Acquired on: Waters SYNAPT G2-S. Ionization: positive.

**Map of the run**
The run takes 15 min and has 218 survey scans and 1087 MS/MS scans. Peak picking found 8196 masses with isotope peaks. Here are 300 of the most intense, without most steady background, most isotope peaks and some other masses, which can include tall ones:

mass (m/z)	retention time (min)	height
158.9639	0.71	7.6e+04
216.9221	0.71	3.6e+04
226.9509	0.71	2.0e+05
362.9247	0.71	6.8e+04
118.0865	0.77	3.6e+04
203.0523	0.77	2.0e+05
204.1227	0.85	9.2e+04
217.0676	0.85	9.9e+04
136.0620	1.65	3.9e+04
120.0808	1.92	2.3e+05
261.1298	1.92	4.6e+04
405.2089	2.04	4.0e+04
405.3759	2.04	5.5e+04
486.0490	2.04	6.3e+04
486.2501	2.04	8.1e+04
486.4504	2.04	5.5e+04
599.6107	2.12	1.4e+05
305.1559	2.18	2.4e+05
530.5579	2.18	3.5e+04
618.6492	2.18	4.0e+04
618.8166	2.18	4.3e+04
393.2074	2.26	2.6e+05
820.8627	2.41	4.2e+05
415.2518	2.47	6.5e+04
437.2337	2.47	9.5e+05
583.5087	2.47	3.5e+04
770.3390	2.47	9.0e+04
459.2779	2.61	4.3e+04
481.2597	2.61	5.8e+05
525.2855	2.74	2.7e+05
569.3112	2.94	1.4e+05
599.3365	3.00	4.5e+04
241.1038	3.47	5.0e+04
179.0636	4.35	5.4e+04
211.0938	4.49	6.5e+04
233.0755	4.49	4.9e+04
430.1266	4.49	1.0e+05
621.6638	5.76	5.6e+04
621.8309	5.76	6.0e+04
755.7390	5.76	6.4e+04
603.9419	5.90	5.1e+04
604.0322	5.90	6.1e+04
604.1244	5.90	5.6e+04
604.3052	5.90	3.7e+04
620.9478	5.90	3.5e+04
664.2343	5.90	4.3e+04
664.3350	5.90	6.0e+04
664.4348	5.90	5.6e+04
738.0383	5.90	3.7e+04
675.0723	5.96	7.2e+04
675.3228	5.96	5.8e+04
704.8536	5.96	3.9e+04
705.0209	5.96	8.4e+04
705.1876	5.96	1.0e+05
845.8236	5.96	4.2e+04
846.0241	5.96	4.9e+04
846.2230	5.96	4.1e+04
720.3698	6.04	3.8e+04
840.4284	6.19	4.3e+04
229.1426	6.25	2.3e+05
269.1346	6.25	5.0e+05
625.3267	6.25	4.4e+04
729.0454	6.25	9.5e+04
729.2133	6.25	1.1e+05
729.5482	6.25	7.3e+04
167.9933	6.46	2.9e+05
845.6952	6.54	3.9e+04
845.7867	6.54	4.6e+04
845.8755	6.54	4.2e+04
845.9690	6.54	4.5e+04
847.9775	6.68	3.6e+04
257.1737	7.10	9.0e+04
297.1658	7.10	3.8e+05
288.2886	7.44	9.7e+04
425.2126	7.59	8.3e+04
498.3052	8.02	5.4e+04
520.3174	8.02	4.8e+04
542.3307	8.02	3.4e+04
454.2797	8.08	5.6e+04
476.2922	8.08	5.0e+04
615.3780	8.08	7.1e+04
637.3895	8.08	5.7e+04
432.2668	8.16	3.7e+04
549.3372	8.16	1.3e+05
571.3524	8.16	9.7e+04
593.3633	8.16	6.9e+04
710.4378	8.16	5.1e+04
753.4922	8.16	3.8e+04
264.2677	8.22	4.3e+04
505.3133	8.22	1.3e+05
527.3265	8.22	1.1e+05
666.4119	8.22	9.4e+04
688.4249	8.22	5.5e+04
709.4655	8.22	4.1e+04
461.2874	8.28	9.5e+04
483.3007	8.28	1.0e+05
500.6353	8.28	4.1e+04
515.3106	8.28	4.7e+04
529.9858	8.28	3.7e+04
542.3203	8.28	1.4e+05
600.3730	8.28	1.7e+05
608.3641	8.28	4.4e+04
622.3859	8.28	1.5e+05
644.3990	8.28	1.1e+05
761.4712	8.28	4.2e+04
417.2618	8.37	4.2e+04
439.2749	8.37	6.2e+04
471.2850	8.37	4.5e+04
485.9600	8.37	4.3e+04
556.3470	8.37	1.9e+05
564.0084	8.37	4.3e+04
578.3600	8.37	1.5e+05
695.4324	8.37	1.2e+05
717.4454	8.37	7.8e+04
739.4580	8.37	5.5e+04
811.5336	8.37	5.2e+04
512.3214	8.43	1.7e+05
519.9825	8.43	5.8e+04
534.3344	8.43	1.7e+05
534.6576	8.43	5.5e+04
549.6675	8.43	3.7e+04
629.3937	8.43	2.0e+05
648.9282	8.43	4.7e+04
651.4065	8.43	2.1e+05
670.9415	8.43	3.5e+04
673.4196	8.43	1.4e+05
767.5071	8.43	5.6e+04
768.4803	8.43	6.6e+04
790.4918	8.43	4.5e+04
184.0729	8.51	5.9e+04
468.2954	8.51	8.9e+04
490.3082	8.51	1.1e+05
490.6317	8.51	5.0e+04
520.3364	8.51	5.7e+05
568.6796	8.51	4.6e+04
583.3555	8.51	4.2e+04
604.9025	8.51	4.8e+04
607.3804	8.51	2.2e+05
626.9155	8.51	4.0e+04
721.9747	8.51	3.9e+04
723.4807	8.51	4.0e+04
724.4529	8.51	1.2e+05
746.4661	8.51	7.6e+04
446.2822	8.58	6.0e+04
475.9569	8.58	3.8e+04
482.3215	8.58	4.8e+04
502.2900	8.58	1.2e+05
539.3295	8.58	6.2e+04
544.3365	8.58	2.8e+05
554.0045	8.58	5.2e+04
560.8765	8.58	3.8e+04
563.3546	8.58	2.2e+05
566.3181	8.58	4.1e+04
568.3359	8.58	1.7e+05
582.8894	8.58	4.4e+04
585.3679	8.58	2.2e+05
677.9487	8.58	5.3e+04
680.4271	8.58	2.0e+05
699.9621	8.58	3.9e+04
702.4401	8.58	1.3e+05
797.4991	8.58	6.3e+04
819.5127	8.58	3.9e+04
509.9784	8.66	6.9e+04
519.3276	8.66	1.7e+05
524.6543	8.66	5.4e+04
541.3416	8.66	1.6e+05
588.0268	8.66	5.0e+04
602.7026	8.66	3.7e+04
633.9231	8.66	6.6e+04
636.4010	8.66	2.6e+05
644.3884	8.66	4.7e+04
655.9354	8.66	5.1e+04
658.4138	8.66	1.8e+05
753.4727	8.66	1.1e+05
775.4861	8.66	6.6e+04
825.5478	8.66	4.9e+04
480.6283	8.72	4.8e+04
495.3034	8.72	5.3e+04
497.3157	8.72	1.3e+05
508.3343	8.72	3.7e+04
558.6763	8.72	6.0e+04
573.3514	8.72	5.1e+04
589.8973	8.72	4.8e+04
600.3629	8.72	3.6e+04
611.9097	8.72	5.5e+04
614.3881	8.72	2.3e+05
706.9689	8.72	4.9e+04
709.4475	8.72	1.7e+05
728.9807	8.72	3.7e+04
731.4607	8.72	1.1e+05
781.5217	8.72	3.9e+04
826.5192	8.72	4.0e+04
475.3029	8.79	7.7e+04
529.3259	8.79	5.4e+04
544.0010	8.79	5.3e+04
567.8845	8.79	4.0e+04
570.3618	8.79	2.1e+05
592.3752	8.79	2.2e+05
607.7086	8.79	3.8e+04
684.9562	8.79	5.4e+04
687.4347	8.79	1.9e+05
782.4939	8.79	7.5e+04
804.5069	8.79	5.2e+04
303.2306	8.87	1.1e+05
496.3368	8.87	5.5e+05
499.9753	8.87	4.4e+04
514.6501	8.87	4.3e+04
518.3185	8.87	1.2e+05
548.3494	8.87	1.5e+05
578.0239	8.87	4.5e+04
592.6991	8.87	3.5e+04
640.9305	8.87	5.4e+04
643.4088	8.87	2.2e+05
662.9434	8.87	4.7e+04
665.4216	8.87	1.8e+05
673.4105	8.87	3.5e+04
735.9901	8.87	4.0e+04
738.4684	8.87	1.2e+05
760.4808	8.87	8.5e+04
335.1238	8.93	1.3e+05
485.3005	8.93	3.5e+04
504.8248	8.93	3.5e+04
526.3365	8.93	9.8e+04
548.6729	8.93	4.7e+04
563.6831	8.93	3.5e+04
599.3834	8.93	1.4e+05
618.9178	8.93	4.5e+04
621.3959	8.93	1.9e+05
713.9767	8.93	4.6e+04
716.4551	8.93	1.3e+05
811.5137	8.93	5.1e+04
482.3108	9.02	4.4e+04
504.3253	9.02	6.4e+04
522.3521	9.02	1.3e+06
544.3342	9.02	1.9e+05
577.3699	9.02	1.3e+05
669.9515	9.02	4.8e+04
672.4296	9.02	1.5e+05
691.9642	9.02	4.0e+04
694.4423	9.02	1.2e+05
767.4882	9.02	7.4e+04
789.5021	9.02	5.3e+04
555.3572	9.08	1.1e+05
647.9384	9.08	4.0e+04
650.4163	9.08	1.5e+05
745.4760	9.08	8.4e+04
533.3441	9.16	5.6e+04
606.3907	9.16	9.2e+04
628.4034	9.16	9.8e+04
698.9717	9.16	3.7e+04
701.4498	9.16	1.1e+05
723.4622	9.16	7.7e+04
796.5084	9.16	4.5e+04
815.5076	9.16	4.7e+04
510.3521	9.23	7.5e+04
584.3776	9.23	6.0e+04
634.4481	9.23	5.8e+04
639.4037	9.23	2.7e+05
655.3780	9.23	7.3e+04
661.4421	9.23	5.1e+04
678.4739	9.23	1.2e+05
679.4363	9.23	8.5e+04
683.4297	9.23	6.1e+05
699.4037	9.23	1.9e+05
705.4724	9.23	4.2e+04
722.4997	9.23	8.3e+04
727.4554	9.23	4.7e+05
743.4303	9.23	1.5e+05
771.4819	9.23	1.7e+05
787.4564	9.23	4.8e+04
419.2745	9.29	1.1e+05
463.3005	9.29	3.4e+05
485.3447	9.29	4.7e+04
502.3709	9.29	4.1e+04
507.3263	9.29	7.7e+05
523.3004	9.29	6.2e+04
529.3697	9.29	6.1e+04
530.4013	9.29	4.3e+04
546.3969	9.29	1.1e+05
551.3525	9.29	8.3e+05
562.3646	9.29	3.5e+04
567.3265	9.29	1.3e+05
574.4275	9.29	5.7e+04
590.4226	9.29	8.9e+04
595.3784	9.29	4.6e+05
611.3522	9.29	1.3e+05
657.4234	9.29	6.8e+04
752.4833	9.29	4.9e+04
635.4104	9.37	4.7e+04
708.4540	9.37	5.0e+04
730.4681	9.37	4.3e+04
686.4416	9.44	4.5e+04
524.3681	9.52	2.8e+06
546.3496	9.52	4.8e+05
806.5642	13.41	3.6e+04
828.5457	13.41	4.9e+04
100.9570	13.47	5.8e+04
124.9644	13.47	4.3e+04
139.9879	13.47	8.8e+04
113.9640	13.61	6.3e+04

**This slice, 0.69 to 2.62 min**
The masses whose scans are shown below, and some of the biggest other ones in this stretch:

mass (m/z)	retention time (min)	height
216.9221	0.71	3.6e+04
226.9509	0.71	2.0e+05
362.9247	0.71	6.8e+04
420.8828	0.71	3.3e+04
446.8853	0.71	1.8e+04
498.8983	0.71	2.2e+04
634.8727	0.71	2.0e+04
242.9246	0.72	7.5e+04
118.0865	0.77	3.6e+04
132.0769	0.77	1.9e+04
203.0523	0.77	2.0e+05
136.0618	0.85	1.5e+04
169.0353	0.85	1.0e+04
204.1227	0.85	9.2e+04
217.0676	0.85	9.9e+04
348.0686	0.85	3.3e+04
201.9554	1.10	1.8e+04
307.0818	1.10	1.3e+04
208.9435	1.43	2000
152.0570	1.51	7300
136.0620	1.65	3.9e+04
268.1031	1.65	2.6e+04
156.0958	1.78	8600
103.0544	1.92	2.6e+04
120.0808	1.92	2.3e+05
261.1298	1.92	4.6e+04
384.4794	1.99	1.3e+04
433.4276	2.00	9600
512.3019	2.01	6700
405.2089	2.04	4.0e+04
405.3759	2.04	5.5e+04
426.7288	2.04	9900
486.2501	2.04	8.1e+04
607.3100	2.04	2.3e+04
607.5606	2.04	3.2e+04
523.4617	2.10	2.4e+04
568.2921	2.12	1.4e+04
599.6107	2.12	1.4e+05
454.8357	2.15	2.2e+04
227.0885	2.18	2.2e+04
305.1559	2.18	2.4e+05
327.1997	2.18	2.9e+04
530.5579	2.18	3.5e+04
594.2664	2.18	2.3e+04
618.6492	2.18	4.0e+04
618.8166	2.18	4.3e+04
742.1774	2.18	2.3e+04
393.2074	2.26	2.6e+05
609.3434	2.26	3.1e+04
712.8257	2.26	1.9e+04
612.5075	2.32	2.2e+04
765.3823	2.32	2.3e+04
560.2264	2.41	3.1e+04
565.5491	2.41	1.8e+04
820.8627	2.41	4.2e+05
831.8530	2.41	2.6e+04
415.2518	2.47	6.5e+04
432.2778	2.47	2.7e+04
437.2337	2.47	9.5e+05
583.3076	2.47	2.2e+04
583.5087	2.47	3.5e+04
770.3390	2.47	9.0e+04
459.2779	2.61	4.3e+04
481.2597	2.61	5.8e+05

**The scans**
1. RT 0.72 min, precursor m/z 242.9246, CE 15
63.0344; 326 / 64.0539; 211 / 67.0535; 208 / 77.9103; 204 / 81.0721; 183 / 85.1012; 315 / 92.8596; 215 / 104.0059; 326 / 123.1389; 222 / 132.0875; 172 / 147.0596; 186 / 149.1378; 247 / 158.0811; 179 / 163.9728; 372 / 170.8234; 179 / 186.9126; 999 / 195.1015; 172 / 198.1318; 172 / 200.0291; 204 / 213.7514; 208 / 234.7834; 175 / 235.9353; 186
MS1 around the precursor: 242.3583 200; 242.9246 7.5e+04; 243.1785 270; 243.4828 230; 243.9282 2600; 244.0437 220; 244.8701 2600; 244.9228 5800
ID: Unknown.

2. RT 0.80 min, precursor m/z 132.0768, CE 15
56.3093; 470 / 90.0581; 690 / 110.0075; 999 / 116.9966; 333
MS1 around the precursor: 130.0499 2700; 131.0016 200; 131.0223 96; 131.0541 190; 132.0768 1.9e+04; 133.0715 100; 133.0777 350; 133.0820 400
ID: Tentative composition C4H10N3O2+. Some main peaks are unassigned, so the spectrum may be mixed.

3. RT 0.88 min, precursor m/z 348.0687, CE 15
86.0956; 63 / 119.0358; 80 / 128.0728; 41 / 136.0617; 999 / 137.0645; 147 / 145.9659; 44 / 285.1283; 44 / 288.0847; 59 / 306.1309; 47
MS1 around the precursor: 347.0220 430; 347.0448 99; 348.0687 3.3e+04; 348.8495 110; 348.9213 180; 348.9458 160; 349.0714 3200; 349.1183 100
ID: [M+H]+ of C10H14N5O7P; a weak lead is adenosine 5'-monophosphate, Nc1ncnc2c1ncn2C1OC(COP(=O)(O)O)C(O)C1O or something close to it. Estimated probability 0.56. Class: Purine nucleotides.
Candidates for C10H14N5O7P [M+H]+, with the chance of each: adenosine 5'-monophosphate, Nc1ncnc2c1ncn2C1OC(COP(=O)(O)O)C(O)C1O (0.09) | N=c1ncn(C2OC(COP(=O)(O)O)C(O)C2O)c2nc[nH]c12 (0.04) | 2'-Adenylic acid, Nc1ncnc2c1ncn2C1OC(CO)C(O)C1OP(=O)(O)O (0.04) | 7-(5-O-phosphono-ribofuranosyl)-7H-purin-2-amine, N=c1nc2ncn(C3OC(COP(=O)(O)O)C(O)C3O)c2c[nH]1 (0.04) | other (0.79)
Assigned peaks: 86.0956 = C5H12N+ | 119.0358 = C5H3N4+

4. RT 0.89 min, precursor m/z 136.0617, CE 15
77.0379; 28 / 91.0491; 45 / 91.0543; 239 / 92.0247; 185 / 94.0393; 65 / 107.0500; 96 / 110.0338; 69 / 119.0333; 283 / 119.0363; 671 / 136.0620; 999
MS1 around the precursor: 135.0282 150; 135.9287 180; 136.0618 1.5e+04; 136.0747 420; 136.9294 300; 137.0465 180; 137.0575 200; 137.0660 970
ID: Elutes with scan 3, whose fragments include this mass, so it may be a piece broken off in the ion source. From this scan alone: Ion formula C5H6N5+; adduct and structure open. May be an in-source fragment. Estimated probability 0.99.
Assigned peaks: 92.0247 = C4H2N3+ | 94.0393 = C4H4N3+ | 119.0363 = C5H3N4+ | 136.0620 = C5H6N5+ precursor

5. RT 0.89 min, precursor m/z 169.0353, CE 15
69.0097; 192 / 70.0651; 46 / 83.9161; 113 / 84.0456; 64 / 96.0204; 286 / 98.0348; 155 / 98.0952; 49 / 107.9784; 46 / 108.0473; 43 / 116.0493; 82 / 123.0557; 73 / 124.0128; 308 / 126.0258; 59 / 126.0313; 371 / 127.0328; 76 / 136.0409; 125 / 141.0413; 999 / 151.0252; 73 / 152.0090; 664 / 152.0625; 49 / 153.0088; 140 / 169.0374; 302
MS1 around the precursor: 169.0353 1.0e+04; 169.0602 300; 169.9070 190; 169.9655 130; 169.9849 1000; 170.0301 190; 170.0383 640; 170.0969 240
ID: Tentatively Uric acid, O=c1[nH]c(=O)c2[nH]c(O)nc2[nH]1 (C5H4N4O3, [M+H]+). A better scan would help confirm this. Estimated probability 0.61.
Candidates for C5H4N4O3 [M+H]+, with the chance of each: Uric acid, O=c1[nH]c(=O)c2[nH]c(O)nc2[nH]1 (0.61) | 7-oxido-3,7-dihydropurin-7-ium-2,6-dione, O=c1[nH]c2c(c(=O)[nH]1)[NH+]([O-])C=N2 (0.05) | 9-hydroxy-3H-purine-2,6-dione, O=c1[nH]c(=O)c2ncn(O)c2[nH]1 (0.04) | other (0.30)
Assigned peaks: 98.0348 = C3H4N3O+ | 141.0413 = C4H5N4O2+ | 151.0252 = C5H3N4O2+ | 169.0374 = C5H5N4O3+ precursor

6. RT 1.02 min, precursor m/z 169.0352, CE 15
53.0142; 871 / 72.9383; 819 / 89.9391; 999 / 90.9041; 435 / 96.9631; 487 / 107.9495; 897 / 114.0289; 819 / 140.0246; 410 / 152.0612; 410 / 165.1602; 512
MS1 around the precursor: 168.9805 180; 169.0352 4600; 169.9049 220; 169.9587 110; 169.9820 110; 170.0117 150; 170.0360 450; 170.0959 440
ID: Ion formula C5H5N4O3+; adduct and structure open. A better scan would help confirm this. Some main peaks are unassigned, so the spectrum may be mixed.

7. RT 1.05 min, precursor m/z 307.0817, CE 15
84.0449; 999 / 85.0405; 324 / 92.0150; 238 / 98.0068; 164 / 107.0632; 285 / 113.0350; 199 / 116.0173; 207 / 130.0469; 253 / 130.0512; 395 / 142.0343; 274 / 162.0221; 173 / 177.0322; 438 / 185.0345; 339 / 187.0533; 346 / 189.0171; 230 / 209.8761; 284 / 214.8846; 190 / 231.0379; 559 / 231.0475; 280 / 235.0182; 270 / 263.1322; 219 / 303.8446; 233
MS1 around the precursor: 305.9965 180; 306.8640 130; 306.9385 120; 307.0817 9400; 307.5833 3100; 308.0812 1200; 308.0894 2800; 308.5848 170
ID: Reads as multiply charged ion. Another ion of the same compound would help confirm this. Estimated probability 0.90.

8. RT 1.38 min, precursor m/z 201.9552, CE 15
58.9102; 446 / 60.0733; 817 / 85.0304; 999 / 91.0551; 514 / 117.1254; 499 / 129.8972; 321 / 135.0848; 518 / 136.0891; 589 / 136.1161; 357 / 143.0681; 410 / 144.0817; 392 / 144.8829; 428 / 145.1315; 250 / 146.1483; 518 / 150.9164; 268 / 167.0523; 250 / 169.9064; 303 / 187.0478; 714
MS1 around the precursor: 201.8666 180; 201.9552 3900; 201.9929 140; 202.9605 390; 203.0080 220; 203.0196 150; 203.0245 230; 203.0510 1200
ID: Unassigned.

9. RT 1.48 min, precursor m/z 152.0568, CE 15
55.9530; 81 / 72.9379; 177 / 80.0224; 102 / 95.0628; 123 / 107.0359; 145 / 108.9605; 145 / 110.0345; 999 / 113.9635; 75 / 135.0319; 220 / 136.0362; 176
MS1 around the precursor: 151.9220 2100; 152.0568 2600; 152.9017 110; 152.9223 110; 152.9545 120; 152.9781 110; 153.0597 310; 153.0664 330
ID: Ion formula C5H6N5O+; adduct and structure open. Estimated probability 1.00.
Assigned peaks: 107.0359 = C4H3N4+ | 110.0345 = C4H4N3O+

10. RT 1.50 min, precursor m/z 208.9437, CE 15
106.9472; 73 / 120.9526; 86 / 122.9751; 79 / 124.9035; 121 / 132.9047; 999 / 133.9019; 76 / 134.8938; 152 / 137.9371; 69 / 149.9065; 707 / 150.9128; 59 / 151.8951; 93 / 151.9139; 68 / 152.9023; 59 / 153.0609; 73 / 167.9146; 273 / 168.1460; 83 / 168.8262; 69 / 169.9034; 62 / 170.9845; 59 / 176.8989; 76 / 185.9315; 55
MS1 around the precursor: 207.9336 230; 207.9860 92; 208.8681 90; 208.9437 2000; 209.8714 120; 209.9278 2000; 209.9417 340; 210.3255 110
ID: Reads as inorganic or metal-containing ion. Estimated probability 0.80.

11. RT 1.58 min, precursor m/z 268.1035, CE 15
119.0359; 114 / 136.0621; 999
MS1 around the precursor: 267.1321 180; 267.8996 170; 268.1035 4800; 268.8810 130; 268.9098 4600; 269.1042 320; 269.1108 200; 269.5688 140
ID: Tentatively Adenosine, Nc1ncnc2c1ncn2C1OC(CO)C(O)C1O (C10H13N5O4, [M+H]+). Estimated probability 0.57. Class: Purine nucleosides. A better scan would help confirm this.
Candidates for C10H13N5O4 [M+H]+, with the chance of each: Adenosine, Nc1ncnc2c1ncn2C1OC(CO)C(O)C1O (0.57) | Nc1ncnc2c1ncn2C(CO)OC(C=O)CO (0.08) | other (0.35)
Assigned peaks: 119.0359 = C5H3N4+ | 136.0621 = C5H6N5+

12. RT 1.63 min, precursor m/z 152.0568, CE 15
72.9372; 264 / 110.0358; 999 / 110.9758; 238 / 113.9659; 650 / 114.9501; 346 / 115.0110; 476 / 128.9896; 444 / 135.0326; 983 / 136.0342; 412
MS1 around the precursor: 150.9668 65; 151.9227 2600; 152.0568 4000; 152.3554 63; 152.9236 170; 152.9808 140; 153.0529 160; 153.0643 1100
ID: Ion formula C5H6N5O+; adduct and structure open. Some main peaks are unassigned, so the spectrum may be mixed.

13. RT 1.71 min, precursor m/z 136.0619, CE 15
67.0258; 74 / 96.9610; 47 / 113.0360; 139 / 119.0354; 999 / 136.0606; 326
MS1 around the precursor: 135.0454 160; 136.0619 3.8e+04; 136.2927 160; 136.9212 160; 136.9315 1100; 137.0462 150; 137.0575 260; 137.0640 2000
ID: Elutes with scan 11, whose fragments include this mass, so it may be a piece broken off in the ion source. From this scan alone: Ion formula C5H6N5+; adduct and structure open. Estimated probability 1.00. Class: Imidazopyrimidines.
Assigned peaks: 119.0354 = C5H3N4+ | 136.0606 = C5H6N5+ precursor

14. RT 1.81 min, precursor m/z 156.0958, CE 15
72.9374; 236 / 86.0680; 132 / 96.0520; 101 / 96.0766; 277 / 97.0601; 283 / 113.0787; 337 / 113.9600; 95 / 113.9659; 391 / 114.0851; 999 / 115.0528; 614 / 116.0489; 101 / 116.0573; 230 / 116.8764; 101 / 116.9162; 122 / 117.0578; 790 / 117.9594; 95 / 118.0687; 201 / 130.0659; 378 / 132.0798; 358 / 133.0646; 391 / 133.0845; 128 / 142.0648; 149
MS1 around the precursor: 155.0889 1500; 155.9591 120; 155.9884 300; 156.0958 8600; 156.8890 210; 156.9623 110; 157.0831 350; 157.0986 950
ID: Neutral losses: C2H2O to 114.0851.

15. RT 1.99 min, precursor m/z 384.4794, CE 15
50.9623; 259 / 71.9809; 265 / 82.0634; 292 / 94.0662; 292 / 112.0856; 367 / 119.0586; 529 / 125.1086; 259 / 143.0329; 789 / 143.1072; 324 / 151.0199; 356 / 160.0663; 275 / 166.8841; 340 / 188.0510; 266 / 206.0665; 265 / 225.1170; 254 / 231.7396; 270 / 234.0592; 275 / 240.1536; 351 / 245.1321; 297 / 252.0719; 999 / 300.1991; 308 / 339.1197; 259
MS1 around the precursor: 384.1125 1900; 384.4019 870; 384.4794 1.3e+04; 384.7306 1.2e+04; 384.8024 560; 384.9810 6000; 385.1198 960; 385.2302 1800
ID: Unknown. The spectrum may be mixed.

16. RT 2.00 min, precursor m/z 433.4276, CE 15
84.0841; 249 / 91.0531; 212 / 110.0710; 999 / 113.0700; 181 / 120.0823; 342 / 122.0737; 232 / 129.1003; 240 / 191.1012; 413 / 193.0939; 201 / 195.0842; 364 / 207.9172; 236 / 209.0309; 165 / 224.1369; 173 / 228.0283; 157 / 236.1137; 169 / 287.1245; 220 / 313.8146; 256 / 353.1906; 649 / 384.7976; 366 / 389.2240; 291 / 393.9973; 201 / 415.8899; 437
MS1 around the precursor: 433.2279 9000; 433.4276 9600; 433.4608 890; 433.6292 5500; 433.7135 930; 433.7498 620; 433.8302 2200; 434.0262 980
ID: Unassigned. The spectrum may be mixed.

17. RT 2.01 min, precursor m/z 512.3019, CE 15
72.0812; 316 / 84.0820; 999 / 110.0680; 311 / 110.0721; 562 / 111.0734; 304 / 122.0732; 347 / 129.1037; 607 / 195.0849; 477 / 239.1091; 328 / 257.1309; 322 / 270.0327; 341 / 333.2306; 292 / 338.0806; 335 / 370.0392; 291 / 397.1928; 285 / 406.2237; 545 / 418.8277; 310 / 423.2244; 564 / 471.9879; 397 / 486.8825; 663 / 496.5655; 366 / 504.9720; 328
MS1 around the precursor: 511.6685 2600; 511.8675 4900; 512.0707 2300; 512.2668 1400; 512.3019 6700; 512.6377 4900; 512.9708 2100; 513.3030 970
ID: No confident match or formula. The spectrum may be mixed.

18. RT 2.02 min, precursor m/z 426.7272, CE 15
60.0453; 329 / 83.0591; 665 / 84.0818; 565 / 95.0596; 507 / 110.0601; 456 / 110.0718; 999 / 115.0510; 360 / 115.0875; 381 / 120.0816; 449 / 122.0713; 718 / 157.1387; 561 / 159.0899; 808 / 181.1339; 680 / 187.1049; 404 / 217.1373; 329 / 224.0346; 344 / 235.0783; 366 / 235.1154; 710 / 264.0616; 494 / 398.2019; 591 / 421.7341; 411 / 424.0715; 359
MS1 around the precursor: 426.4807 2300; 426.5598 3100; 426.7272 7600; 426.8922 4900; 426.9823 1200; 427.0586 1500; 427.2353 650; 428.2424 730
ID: No annotation. The spectrum may be mixed.

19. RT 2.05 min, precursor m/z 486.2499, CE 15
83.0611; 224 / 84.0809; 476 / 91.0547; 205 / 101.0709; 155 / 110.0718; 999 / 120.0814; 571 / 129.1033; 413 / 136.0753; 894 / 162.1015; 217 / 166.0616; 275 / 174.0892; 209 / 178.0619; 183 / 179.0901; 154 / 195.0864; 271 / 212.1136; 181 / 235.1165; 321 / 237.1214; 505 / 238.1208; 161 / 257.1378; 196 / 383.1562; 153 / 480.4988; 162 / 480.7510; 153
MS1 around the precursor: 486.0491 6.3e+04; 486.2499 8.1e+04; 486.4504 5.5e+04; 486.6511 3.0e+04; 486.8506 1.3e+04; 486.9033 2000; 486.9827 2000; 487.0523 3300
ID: No annotation. The spectrum may be mixed.

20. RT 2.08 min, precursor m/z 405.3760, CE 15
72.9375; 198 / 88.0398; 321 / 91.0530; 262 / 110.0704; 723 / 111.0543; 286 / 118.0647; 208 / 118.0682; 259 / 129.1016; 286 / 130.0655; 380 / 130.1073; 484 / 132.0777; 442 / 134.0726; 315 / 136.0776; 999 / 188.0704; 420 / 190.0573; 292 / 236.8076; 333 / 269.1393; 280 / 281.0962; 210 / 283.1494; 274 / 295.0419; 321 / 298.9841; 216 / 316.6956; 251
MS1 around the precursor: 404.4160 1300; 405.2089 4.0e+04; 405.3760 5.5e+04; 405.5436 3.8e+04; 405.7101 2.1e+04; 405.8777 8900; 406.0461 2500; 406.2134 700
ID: No confident match or formula. The spectrum may be mixed.

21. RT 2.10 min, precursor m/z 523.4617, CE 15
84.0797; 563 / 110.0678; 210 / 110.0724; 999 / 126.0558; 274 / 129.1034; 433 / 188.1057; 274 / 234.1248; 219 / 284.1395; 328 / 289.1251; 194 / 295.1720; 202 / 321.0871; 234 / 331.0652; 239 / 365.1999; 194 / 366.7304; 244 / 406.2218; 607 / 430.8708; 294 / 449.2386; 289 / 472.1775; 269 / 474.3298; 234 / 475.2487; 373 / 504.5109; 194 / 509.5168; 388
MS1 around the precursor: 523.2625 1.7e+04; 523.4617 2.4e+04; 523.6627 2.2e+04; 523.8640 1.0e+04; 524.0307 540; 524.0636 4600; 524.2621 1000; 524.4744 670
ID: Not annotated. The spectrum may be mixed.

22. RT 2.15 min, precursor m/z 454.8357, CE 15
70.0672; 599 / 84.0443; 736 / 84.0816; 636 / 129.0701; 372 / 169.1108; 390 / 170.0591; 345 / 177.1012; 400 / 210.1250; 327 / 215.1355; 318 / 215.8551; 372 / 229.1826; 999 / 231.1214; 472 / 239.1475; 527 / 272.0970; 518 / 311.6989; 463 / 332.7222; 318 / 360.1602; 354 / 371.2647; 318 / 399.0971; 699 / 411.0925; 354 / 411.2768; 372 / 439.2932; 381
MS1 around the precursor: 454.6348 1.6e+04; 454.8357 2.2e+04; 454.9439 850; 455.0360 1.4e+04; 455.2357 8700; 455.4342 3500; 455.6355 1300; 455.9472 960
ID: Unknown. The spectrum may be mixed.

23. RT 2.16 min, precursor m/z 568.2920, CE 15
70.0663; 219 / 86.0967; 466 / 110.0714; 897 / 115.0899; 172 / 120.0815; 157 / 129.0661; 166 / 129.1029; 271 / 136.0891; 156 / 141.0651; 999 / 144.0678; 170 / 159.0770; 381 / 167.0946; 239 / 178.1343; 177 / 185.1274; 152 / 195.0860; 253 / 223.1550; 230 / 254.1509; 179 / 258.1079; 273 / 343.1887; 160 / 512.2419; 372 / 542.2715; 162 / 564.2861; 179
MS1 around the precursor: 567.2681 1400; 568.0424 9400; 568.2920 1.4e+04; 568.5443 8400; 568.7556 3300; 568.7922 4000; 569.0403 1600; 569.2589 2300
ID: Not annotated. The spectrum may be mixed.

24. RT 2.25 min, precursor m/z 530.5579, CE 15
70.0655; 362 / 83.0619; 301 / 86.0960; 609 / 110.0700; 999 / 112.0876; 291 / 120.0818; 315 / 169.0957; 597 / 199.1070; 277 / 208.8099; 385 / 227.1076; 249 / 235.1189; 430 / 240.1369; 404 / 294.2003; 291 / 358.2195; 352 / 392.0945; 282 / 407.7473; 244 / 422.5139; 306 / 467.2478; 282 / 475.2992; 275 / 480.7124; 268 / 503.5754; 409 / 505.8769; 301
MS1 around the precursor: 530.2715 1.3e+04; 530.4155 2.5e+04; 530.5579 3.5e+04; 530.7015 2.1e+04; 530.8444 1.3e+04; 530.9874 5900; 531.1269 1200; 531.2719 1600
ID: No annotation. The spectrum may be mixed.

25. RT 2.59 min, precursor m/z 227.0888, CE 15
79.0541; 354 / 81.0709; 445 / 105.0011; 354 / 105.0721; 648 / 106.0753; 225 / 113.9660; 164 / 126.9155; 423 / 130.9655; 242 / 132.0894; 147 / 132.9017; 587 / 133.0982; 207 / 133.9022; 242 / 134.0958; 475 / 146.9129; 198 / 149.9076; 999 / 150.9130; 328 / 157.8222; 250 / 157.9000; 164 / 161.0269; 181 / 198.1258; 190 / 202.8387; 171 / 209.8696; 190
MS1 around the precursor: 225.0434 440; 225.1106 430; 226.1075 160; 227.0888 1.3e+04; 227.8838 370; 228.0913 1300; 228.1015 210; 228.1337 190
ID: Unknown.

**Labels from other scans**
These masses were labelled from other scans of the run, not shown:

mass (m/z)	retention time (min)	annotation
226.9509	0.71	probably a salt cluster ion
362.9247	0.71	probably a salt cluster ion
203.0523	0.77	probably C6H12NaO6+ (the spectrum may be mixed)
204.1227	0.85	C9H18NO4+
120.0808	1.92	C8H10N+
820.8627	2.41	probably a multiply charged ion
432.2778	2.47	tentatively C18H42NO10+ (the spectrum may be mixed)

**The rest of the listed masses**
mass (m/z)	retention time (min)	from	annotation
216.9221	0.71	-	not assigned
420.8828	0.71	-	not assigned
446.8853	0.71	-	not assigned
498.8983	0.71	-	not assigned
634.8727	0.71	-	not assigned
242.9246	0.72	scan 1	not assigned
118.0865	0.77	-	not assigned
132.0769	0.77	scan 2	tentatively C4H10N3O2+ (the spectrum may be mixed)
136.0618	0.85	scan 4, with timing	C5H6N5+, probably an in-source fragment of the molecule that gives 348.0686 (tentatively adenosine 5'-monophosphate or an isomer)
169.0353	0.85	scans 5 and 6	tentatively Uric acid, C5H4N4O3 [M+H]+
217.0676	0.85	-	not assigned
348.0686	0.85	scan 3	tentatively adenosine 5'-monophosphate or an isomer, C10H14N5O7P [M+H]+
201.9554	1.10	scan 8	not assigned
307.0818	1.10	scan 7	probably a multiply charged ion
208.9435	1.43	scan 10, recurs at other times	probably an inorganic or metal-containing ion (perhaps background, or a peak's tail)
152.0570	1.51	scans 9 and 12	C5H6N5O+
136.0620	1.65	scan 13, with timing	C5H6N5+, probably an in-source fragment of the molecule that gives 268.1031 (tentatively Adenosine)
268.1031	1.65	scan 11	tentatively Adenosine, C10H13N5O4 [M+H]+
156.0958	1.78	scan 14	not assigned
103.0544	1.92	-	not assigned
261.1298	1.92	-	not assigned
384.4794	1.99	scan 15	not assigned
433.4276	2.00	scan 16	not assigned
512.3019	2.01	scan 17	not assigned
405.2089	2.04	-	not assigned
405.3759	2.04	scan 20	not assigned
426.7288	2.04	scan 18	not assigned
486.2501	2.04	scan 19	not assigned
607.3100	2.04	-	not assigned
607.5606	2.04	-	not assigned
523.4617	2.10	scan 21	not assigned
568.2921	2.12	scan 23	not assigned
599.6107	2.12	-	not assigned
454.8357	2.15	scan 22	not assigned
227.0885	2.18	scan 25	not assigned
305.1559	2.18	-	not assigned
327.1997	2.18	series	probably an ethoxylated polymer, one of a series with steps of C2H4O
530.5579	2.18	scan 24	not assigned
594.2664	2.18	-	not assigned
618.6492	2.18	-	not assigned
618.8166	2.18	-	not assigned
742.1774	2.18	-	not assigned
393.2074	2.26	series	probably an ethoxylated polymer, one of a series with steps of C2H4O
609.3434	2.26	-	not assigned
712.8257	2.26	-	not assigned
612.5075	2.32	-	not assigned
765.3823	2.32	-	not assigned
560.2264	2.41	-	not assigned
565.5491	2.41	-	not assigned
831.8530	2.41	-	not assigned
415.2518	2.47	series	probably an ethoxylated polymer, one of a series with steps of C2H4O
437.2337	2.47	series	probably an ethoxylated polymer, one of a series with steps of C2H4O
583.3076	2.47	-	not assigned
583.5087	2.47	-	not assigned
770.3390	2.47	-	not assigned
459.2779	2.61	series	probably an ethoxylated polymer, one of a series with steps of C2H4O
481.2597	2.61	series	probably an ethoxylated polymer, one of a series with steps of C2H4O

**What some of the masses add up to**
- At 0.85 min, 2 masses probably come from one molecule, tentatively adenosine 5'-monophosphate or an isomer (C10H14N5O7P): 348.0686 [M+H]+ and 136.0618 fragment.
- At 1.65 min, 2 masses probably come from one molecule, tentatively Adenosine (C10H13N5O4): 268.1031 [M+H]+ and 136.0620 fragment.